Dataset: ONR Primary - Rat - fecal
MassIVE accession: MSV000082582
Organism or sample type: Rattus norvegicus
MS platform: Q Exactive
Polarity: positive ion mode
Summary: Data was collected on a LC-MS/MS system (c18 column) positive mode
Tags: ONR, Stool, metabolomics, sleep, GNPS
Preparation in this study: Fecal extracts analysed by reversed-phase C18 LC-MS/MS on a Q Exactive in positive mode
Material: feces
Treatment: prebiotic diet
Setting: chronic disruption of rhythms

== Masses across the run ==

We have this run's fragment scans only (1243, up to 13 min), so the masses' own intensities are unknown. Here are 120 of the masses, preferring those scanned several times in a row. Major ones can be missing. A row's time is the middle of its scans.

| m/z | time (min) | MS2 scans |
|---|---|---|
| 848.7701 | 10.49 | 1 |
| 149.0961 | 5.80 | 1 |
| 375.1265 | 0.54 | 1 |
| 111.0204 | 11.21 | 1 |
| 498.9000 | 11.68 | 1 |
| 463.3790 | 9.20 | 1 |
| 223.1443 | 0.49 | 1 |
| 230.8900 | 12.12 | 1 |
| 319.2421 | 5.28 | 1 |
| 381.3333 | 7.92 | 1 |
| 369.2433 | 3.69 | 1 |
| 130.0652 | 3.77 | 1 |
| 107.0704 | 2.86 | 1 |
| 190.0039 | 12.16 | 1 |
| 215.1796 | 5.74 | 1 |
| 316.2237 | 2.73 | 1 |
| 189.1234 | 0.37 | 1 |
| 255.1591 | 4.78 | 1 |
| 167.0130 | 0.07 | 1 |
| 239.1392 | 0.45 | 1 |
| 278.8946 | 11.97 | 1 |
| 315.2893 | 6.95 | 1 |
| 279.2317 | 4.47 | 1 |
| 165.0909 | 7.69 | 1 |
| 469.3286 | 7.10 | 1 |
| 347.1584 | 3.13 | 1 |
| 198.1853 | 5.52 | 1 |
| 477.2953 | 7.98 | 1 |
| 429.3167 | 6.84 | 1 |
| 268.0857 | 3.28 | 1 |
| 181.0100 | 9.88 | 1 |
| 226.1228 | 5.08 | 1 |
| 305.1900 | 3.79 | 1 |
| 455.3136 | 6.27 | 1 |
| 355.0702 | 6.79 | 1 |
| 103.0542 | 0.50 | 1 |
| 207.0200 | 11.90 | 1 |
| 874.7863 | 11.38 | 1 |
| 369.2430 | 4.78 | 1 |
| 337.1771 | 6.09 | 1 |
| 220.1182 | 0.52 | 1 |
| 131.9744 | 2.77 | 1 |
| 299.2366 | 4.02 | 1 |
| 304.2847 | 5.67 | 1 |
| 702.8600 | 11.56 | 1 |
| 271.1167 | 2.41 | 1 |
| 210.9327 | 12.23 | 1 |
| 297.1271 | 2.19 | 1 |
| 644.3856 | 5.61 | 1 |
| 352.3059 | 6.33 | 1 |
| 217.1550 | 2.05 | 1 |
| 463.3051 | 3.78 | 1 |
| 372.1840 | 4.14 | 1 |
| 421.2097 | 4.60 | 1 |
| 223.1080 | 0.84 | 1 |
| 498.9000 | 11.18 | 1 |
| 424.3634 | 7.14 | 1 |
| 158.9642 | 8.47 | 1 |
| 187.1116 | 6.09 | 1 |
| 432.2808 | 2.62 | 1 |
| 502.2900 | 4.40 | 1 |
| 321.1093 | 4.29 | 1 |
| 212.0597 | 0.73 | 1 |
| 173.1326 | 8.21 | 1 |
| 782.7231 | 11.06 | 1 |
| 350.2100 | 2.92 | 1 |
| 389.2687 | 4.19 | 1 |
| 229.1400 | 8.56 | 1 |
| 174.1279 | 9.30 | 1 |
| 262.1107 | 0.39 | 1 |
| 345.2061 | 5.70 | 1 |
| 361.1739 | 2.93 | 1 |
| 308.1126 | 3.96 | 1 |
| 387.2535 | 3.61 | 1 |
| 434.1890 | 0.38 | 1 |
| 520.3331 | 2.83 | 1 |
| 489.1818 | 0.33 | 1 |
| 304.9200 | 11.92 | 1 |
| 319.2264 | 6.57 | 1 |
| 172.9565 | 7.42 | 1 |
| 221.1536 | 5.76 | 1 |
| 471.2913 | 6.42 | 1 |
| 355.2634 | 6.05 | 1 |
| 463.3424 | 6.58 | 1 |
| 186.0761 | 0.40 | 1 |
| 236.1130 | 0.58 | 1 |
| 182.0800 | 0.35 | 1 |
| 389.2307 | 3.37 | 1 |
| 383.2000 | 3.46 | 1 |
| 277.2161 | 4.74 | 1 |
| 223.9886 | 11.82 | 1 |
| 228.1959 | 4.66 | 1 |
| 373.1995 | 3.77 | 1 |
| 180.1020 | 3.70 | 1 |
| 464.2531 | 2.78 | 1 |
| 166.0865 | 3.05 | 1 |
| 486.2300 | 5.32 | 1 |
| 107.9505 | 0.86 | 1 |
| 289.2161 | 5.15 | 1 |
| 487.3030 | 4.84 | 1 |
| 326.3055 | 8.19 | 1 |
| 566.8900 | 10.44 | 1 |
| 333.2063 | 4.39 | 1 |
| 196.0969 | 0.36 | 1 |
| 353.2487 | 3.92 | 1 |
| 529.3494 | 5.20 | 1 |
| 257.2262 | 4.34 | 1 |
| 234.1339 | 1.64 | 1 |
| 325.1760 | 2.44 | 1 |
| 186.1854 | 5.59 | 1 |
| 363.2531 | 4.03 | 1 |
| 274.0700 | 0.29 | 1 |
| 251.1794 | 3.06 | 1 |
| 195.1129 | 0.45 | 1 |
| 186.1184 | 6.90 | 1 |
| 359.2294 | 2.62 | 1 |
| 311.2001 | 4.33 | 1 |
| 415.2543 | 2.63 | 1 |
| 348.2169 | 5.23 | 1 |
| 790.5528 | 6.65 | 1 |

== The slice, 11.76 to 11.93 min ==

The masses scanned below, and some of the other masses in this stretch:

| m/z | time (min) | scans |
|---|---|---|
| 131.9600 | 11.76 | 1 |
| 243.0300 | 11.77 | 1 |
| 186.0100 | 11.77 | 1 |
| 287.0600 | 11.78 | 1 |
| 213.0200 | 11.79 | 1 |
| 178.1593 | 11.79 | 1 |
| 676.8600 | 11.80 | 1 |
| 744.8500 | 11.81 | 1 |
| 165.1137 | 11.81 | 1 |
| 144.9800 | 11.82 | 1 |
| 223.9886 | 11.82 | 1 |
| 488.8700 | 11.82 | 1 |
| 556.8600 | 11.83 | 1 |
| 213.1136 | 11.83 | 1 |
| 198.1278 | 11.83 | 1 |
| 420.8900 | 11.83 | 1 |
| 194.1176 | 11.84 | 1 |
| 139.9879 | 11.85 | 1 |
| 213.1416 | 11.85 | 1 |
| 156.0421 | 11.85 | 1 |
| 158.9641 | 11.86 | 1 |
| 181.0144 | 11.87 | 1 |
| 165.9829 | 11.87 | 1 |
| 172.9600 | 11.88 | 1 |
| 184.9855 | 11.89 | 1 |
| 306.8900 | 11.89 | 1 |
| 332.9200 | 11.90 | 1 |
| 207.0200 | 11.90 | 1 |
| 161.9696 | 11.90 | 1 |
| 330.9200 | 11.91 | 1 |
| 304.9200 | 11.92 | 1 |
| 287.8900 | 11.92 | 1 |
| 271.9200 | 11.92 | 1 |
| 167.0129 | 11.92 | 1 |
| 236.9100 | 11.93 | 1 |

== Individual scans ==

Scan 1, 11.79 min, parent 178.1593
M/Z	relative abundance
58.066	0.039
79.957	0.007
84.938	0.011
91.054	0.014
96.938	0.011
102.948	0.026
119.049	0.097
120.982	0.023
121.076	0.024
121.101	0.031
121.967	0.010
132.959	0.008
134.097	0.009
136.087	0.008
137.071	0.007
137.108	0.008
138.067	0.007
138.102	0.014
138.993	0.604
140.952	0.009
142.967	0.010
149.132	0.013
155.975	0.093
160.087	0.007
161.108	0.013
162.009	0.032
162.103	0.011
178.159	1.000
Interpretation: Ion formula probably C12H20N+. This ion alone may not settle the call.

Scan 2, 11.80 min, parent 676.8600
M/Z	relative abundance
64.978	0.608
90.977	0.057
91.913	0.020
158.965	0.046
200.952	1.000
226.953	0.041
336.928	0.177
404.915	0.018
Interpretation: Reads as inorganic or metal-containing ion.

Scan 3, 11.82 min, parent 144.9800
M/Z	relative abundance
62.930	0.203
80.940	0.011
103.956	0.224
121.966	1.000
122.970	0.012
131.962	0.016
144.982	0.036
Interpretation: Reads as inorganic or metal-containing ion. This scan alone may not settle the call.

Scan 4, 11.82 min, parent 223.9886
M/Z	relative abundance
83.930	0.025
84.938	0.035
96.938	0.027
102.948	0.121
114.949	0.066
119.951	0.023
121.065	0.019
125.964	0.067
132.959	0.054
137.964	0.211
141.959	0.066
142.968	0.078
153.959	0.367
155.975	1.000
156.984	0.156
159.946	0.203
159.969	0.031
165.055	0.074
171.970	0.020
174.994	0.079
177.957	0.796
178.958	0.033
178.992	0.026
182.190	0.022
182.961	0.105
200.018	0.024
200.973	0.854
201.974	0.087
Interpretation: Reads as inorganic or metal-containing ion.

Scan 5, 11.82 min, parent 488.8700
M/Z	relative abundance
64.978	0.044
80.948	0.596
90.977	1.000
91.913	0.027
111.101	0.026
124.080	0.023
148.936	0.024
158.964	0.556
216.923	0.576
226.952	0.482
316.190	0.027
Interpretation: Reads as inorganic or metal-containing ion.

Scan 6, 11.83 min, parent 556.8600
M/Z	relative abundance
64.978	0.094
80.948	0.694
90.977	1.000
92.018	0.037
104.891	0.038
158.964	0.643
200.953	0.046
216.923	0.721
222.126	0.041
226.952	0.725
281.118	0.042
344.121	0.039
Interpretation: Reads as inorganic or metal-containing ion.

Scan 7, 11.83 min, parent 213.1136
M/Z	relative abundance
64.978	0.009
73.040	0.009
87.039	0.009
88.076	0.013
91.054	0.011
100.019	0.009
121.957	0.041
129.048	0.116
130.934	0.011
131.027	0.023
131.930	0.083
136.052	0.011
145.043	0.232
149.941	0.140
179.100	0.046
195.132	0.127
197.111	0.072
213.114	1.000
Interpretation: Ion formula probably C12H13N4+. This ion alone may not settle the call.

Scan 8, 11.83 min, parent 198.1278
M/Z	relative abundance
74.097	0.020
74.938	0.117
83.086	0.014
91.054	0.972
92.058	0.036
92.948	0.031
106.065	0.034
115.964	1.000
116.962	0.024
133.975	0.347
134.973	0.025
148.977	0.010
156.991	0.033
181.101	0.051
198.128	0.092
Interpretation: The ion is C14H16N+. Some main peaks are unassigned, so the spectrum may be mixed.

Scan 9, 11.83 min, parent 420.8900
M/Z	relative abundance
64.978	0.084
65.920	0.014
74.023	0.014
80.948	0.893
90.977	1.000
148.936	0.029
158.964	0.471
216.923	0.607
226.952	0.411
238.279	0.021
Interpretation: Reads as inorganic or metal-containing ion.

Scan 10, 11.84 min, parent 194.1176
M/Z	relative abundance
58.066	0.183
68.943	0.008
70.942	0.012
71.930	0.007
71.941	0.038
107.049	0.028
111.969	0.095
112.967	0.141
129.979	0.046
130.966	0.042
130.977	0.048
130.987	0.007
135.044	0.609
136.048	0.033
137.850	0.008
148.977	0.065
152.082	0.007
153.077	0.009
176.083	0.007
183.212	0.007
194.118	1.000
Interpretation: Likely formula C11H16NO2 ([M]+, ion C11H16NO2+).
Ranked candidates for C11H16NO2 [M]+: (4-carboxyphenyl)methyl-trimethylazanium, C[N+](C)(C)Cc1ccc(C(=O)O)cc1 0.33; not listed 0.67
Annotated peaks: 58.066 C3H8N+; 107.049 C7H7O+; 135.044 C8H7O2+; 194.118 precursor

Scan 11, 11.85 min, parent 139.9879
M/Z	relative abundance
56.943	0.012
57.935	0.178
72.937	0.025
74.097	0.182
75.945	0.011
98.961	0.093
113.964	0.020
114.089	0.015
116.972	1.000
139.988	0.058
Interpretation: Reads as inorganic or metal-containing ion. This scan alone may not settle the call.

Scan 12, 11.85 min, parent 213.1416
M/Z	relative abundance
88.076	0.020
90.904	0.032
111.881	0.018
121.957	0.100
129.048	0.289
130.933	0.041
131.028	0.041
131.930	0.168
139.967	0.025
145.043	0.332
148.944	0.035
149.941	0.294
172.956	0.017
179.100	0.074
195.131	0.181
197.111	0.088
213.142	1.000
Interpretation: Mass differences fit H2O to 195.131. No formula scored well. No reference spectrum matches.

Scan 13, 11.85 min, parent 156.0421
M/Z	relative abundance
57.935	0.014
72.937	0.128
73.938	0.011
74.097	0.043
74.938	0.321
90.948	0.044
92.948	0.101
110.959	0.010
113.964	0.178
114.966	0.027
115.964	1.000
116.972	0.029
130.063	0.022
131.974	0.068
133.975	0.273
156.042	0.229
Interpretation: Reads as inorganic or metal-containing ion.

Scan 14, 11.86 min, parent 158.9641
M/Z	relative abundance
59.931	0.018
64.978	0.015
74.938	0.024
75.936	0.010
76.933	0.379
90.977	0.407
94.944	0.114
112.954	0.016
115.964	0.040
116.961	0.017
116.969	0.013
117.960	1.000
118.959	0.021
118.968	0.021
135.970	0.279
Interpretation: Reads as salt cluster ion.

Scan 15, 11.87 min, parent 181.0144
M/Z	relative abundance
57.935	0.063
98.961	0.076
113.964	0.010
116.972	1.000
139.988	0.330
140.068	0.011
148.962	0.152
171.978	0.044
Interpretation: Reads as inorganic or metal-containing ion.

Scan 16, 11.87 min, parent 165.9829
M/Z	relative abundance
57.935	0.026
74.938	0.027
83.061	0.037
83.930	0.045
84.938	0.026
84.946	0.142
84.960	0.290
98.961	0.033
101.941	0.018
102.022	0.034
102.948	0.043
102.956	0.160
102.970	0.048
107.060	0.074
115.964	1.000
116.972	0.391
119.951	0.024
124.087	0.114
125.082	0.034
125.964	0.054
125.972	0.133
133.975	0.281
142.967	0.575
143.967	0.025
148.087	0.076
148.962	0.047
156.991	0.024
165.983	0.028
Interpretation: Reads as inorganic or metal-containing ion.

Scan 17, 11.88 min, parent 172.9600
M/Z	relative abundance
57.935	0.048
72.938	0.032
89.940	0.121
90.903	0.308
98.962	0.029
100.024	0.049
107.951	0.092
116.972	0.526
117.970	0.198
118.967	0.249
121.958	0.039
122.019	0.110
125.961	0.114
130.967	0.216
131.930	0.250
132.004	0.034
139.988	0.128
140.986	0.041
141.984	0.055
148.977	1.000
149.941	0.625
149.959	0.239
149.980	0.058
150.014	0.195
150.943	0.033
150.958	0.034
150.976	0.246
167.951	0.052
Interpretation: Reads as inorganic or metal-containing ion.

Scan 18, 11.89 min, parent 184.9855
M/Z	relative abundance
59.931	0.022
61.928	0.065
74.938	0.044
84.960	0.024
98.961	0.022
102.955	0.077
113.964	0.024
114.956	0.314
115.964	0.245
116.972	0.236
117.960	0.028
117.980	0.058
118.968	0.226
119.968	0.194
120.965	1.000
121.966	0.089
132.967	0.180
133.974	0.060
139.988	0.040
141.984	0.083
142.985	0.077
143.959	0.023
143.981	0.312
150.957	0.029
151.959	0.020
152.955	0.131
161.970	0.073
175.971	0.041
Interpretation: Reads as inorganic or metal-containing ion.

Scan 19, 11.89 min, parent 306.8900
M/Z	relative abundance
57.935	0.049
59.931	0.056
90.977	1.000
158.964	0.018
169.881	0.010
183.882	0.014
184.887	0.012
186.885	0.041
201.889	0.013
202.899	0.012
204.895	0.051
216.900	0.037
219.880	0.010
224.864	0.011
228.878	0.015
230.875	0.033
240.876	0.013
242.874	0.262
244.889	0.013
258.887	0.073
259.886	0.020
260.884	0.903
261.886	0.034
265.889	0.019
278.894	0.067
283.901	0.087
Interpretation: Reads as inorganic or metal-containing ion.

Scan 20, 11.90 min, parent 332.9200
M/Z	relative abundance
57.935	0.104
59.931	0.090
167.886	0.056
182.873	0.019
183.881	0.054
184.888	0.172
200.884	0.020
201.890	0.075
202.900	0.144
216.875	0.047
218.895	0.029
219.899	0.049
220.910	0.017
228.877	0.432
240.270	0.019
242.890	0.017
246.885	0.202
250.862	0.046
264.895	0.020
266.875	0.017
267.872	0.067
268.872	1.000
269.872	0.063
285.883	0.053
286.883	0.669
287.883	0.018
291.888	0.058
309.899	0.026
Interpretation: Reads as inorganic or metal-containing ion.

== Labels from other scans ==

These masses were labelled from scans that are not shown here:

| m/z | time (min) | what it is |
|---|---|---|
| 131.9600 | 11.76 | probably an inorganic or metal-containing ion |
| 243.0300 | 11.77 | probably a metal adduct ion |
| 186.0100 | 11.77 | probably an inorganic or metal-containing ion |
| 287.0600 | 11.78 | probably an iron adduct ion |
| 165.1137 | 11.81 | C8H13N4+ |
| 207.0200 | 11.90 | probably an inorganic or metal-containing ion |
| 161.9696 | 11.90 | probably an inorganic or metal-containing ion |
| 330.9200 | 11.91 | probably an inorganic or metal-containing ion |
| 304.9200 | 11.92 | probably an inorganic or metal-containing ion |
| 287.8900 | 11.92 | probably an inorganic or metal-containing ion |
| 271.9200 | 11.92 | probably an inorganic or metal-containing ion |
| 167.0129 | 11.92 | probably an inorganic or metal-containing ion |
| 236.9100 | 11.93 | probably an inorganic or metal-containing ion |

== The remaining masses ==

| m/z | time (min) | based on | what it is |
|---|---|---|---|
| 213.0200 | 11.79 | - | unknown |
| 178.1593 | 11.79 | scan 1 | tentatively C12H20N+ |
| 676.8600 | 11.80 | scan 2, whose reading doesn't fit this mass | unknown |
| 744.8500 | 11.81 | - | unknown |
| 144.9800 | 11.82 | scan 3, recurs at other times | probably an inorganic or metal-containing ion (perhaps background, or a peak's tail) |
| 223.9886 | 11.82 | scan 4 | probably an inorganic or metal-containing ion |
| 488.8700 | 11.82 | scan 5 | probably an inorganic or metal-containing ion |
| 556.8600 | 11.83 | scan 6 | probably an inorganic or metal-containing ion |
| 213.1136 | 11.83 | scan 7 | tentatively C12H13N4+ |
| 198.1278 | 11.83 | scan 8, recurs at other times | probably C14H16N+ (the spectrum may be mixed) (perhaps background, or a peak's tail) |
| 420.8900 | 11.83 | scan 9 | probably an inorganic or metal-containing ion |
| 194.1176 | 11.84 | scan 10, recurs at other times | probably C11H16NO2 [M]+ (perhaps background, or a peak's tail) |
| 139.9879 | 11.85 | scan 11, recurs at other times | probably an inorganic or metal-containing ion (perhaps background, or a peak's tail) |
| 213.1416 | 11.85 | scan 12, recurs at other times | unknown (perhaps background, or a peak's tail) |
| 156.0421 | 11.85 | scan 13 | probably an inorganic or metal-containing ion |
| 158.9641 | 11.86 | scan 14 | probably a salt cluster ion |
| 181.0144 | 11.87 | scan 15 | probably an inorganic or metal-containing ion |
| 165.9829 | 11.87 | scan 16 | probably an inorganic or metal-containing ion |
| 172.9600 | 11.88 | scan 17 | probably an inorganic or metal-containing ion |
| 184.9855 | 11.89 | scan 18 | probably an inorganic or metal-containing ion |
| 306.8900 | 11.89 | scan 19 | probably an inorganic or metal-containing ion |
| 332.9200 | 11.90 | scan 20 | probably an inorganic or metal-containing ion |